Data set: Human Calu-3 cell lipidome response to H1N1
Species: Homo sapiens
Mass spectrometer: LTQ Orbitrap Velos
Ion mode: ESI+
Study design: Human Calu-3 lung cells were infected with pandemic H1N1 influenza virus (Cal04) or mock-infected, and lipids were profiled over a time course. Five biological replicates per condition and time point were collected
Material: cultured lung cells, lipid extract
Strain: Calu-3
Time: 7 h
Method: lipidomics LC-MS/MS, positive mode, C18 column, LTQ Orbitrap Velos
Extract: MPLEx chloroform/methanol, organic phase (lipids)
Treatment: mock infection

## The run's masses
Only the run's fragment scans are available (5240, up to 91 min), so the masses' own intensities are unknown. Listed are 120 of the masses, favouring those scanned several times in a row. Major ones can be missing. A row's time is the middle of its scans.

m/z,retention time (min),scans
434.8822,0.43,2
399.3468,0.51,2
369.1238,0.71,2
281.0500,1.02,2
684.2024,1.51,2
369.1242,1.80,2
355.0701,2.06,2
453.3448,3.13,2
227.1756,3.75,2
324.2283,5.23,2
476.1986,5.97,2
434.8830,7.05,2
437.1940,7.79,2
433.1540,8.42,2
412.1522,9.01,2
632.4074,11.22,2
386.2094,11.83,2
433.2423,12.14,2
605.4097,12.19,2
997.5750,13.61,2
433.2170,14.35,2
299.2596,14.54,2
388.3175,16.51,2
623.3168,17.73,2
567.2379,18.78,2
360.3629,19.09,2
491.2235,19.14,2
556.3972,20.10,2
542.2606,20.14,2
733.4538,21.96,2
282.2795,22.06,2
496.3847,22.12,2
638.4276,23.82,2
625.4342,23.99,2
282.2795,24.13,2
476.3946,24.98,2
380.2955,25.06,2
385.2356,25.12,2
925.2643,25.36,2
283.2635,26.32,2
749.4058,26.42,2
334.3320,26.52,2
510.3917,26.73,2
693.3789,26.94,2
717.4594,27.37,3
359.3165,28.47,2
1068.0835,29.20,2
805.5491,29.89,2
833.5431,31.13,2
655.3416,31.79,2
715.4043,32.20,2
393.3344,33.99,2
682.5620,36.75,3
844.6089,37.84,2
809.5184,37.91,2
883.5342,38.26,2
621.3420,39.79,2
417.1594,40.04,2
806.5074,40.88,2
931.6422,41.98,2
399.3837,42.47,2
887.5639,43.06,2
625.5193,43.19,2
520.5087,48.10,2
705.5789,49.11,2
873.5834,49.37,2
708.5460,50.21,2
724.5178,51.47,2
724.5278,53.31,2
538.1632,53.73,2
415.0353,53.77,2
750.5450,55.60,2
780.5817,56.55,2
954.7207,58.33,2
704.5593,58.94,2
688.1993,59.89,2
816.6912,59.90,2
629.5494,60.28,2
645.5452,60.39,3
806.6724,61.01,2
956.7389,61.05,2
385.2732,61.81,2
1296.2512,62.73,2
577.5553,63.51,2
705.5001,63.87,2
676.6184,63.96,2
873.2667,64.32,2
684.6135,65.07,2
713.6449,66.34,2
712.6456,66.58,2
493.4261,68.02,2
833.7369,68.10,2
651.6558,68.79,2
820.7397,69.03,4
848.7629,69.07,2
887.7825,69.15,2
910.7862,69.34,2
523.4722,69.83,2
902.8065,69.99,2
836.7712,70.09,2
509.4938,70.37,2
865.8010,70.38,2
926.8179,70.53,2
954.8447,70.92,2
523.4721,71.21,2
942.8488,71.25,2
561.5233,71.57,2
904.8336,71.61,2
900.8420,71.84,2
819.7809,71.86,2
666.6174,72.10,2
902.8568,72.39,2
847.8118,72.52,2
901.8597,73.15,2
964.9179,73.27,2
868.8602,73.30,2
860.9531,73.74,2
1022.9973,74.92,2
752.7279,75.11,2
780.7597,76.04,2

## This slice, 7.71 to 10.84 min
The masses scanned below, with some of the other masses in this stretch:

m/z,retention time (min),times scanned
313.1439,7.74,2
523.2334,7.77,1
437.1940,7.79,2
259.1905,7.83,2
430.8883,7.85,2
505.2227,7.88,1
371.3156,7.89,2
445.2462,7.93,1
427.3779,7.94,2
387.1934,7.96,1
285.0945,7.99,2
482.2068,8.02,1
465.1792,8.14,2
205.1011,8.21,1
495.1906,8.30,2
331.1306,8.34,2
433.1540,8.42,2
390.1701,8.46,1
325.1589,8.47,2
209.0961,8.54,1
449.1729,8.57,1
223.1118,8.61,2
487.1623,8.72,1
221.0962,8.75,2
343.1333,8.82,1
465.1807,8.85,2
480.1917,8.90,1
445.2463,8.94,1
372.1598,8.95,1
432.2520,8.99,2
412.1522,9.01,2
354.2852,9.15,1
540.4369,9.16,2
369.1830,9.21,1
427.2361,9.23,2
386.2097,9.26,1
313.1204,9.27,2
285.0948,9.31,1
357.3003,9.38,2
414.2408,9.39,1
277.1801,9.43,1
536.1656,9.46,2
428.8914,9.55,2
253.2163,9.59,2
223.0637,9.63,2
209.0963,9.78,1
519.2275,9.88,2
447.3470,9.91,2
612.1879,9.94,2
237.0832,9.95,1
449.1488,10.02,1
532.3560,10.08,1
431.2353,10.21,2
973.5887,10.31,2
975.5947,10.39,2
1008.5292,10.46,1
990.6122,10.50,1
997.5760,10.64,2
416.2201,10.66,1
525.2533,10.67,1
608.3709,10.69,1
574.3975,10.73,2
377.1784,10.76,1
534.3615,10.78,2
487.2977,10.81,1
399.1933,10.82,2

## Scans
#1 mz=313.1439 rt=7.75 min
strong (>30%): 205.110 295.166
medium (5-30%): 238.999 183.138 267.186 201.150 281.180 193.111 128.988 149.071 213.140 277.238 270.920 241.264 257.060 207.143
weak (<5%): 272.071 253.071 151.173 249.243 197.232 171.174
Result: Ion formula C19H21O4+; adduct and structure open. This scan alone may not settle the call. Much of the strong signal is not assigned to this ion.

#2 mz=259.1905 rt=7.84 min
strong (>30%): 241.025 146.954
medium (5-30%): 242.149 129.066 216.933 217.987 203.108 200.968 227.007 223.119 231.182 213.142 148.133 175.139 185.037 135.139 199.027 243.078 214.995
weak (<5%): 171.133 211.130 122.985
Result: Not annotated.

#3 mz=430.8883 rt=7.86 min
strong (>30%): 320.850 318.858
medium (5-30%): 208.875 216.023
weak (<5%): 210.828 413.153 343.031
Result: Likely inorganic or metal-containing ion. This scan alone may not settle the call. (p = 0.78)

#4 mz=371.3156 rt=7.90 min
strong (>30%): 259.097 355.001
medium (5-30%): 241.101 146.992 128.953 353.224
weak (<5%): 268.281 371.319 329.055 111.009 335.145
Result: Ion formula C22H43O4+; adduct and structure open. This scan alone may not settle the call. Much of the strong signal is not assigned to this ion.

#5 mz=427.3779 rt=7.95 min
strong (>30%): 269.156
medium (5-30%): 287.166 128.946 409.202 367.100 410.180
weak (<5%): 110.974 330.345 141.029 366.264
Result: Ion formula C26H51O4+; adduct and structure open. This scan alone may not settle the call. Much of the strong signal is not assigned to this ion.

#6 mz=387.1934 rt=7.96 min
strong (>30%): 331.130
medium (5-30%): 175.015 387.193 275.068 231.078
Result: Formula candidates: C19H32O6P+, score 0.57; C24H28NaO3+, score 0.09. Under C19H32O6P+: assigned ions: 331.130 C15H24O6P+, 275.068 C11H16O6P+, 231.078 C10H16O4P+, 175.015 C6H8O4P+. Losses from the precursor: C4H8 to 331.130.

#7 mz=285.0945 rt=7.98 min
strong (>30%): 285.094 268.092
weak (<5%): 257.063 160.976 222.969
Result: Formula candidates: C11H18NaO7+, score 0.53; C17H17O2S+, score 0.38. If right, neutral C11H18O7, [M+Na]+.

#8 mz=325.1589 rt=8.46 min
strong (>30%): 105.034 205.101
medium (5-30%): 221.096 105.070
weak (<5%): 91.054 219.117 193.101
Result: Ion formula C24H21O+; adduct and structure open. (p = 0.95).
Annotated peaks:
  105.034 C7H5O+
  105.070 C8H9+
  205.101 C16H13+
  221.096 C16H13O+

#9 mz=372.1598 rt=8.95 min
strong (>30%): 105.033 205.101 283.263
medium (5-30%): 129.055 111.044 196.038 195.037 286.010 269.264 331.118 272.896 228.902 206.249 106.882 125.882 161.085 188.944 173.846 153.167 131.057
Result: Low-mass fragments fit 129.055 C6H9O3+, 111.044 C6H7O2+.

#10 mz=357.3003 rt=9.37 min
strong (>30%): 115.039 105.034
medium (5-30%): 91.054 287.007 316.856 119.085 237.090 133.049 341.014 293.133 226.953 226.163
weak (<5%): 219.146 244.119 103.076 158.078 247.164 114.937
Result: Ion C21H41O4+, likely [M+H]+ of C21H40O4; structure open. (p = 0.93). Class: Fatty Acyls.
Annotated peaks:
  91.054 C7H7+
  103.076 C5H11O2+
  105.034 C7H5O+
  115.039 C5H7O3+
  119.085 C9H11+
  133.049 C5H9O4+

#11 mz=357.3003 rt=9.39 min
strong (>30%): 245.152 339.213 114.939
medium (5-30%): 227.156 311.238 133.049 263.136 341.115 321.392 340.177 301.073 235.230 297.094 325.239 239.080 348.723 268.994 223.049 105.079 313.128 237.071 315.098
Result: Ion formula probably C21H41O4+. Much of the strong signal is not assigned to this ion.

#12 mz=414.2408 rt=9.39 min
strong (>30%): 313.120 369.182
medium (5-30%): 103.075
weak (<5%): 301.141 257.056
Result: Losses from the precursor: C2H7N to 369.182. Low-mass fragments fit 103.075 C5H11O2+.

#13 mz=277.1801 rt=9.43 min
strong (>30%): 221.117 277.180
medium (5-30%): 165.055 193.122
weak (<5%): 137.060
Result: Ion formula C17H25O3+; adduct and structure open. (p = 1.00).
Annotated peaks:
  165.055 C9H9O3+
  193.122 C12H17O2+ (C5H8O lost)
  221.117 C13H17O3+ (C4H8 lost)
  277.180 C17H25O3+ (precursor)

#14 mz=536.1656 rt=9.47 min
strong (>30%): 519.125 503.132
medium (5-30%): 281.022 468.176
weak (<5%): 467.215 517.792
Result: Likely siloxane background ion. This scan alone may not settle the call. (p = 0.93)

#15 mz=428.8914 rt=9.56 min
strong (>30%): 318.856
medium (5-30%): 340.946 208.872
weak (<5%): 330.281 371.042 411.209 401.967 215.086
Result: Ion formula C9H16Cl6O4P+; adduct and structure open. This scan alone may not settle the call.

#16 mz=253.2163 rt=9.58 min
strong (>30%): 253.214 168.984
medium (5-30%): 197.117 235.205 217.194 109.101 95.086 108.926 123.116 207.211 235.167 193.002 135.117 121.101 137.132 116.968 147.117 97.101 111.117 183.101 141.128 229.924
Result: Losses from the precursor: H2O to 235.205, 2 H2O to 217.194, CH2O2 to 207.211. Low-mass fragments fit 141.128 C9H17O+, 137.132 C10H17+, 135.117 C10H15+, 123.116 C9H15+, 121.101 C9H13+, 111.117 C8H15+, 109.101 C8H13+, 97.101 C7H13+, 95.086 C7H11+.

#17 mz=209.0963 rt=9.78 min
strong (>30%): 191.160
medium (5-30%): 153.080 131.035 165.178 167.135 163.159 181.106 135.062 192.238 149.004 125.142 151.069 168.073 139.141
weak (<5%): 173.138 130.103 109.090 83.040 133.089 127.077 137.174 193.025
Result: Ion formula C15H13O+; adduct and structure open. This scan alone may not settle the call. Much of the strong signal is not assigned to this ion.

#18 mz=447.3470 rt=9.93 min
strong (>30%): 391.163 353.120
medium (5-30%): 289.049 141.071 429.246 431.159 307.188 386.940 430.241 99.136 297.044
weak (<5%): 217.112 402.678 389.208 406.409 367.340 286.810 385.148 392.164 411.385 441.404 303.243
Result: Ion formula probably C28H47O4+. Much of the strong signal is not assigned to this ion.

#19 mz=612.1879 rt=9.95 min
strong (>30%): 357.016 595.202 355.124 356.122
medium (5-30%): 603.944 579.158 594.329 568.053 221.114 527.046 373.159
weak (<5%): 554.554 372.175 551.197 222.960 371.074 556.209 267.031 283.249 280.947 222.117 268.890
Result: Likely siloxane background ion. This scan alone may not settle the call. (p = 0.93)

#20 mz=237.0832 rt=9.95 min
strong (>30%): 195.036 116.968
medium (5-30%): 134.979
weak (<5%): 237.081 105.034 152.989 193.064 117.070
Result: Likely inorganic or metal-containing ion. (p = 0.93)

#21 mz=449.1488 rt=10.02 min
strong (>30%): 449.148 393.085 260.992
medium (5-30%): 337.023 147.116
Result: Formula candidates: C20H25N4O6S+, score 0.41. Losses from the precursor: C4H8 to 393.085. Low-mass fragments fit 147.116 C11H15+.

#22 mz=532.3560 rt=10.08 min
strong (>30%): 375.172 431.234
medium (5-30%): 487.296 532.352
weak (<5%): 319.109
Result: Formula candidates: C31H51NO4P+, score 0.75. If right, neutral C31H50NO4P, [M+H]+. Under C31H51NO4P+: fragment formulas: 487.296 C29H44O4P+, 431.234 C25H36O4P+, 375.172 C21H28O4P+, 319.109 C17H20O4P+. Losses from the precursor: C2H7N to 487.296.

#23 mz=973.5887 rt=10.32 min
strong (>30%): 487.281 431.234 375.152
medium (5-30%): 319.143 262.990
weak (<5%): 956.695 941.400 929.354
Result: Ion formula probably C58H87O8P2+. This scan alone may not settle the call. (p = 0.82).
Annotated peaks:
  319.143 C11H29O6P2+
  431.234 C25H36O4P+

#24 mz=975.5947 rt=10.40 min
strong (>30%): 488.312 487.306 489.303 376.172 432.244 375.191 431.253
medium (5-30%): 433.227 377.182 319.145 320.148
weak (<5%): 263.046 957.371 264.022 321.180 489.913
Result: Ion formula probably C58H87O8P2+. The selected precursor is its M+2 isotope peak.

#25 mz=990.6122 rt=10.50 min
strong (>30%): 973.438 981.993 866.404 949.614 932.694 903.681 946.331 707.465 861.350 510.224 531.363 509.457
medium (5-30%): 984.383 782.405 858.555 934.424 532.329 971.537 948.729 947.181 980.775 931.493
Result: Ion formula probably C58H90NO8P2+. This ion alone may not settle the call.

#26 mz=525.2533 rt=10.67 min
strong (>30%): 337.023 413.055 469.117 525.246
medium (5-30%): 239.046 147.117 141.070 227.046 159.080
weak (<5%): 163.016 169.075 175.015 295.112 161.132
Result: Low-mass fragments fit 147.117 C11H15+, 141.070 C11H9+.

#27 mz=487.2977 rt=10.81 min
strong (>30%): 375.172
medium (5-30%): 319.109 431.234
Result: Ion C29H44O4P+, likely [M+H]+ of C29H43O4P; structure open. (p = 0.94). Class: Organic phosphoric acids and derivatives.
Ranked candidates for C29H43O4P [M+H]+:
  CC(C)(C)c1cc2c(c(C(C)(C)C)c1)OP(=O)(O)Oc1c(cc(C(C)(C)C)cc1C(C)(C)C)C2: 48%
  CC(C)(C)c1ccc2c(C(C)(C)C)c1Cc1c(C(C)(C)C)ccc(c1C(C)(C)C)OP(=O)(O)O2: 4%
  COP1(=O)Oc2c(cc(C(C)(C)C)cc2C(C)(C)C)-c2cc(C(C)(C)C)cc(C(C)(C)C)c2O1: 4%
  CC(C)(C)c1cc2c(c(C(C)(C)C)c1)Cc1c(cc(C(C)(C)C)cc1C(C)(C)C)OP(=O)(O)O2: 4%
  none of these: 40%
Annotated peaks:
  319.109 C17H20O4P+
  375.172 C21H28O4P+
  431.234 C25H36O4P+ (C4H8 lost)

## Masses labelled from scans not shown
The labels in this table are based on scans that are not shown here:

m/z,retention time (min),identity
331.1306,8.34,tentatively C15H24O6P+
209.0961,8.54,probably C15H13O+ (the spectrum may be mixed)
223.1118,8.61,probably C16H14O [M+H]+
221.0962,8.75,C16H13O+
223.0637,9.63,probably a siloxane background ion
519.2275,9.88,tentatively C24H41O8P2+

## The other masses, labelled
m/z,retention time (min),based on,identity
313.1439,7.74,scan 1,probably C19H21O4+ (the spectrum may be mixed)
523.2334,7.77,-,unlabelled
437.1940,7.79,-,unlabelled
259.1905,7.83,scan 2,unlabelled
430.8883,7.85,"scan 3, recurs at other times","probably an inorganic or metal-containing ion (perhaps background, or a peak's tail)"
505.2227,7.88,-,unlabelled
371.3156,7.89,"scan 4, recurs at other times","probably C22H43O4+ (the spectrum may be mixed) (perhaps background, or a peak's tail)"
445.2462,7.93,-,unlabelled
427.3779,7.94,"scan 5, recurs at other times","probably C26H51O4+ (the spectrum may be mixed) (perhaps background, or a peak's tail)"
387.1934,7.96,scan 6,unlabelled
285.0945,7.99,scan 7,unlabelled
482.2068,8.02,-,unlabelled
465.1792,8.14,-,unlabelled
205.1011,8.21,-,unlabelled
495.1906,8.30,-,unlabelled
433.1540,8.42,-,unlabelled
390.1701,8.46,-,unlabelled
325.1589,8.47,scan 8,C24H21O+
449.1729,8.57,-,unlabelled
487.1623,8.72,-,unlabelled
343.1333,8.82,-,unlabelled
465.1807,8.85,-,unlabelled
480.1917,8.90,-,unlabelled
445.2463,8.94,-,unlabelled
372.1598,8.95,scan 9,unlabelled
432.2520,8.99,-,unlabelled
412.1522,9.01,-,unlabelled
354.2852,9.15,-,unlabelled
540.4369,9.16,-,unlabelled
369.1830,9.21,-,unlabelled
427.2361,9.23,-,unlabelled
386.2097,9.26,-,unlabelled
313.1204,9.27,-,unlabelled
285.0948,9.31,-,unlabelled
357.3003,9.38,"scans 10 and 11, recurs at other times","probably C21H40O4 [M+H]+ (perhaps background, or a peak's tail)"
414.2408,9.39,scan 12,unlabelled
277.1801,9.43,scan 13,C17H25O3+
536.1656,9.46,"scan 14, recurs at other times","probably a siloxane background ion (perhaps background, or a peak's tail)"
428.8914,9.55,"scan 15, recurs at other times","probably C9H16Cl6O4P+ (perhaps background, or a peak's tail)"
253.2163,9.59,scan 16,unlabelled
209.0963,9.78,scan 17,probably C15H13O+ (the spectrum may be mixed)
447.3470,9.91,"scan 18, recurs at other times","tentatively C28H47O4+ (the spectrum may be mixed) (perhaps background, or a peak's tail)"
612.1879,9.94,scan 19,probably a siloxane background ion
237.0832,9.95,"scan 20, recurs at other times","probably an inorganic or metal-containing ion (perhaps background, or a peak's tail)"
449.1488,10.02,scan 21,unlabelled
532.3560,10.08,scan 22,unlabelled
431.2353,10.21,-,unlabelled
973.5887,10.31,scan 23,tentatively C58H87O8P2+
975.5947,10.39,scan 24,perhaps an isotope peak of C58H87O8P2+
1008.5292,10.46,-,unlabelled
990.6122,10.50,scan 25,tentatively C58H90NO8P2+
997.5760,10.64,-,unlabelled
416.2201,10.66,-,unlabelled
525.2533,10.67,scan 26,unlabelled
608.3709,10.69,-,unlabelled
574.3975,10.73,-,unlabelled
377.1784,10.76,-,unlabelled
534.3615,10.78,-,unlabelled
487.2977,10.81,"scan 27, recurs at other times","probably C29H43O4P [M+H]+ (perhaps background, or a peak's tail)"
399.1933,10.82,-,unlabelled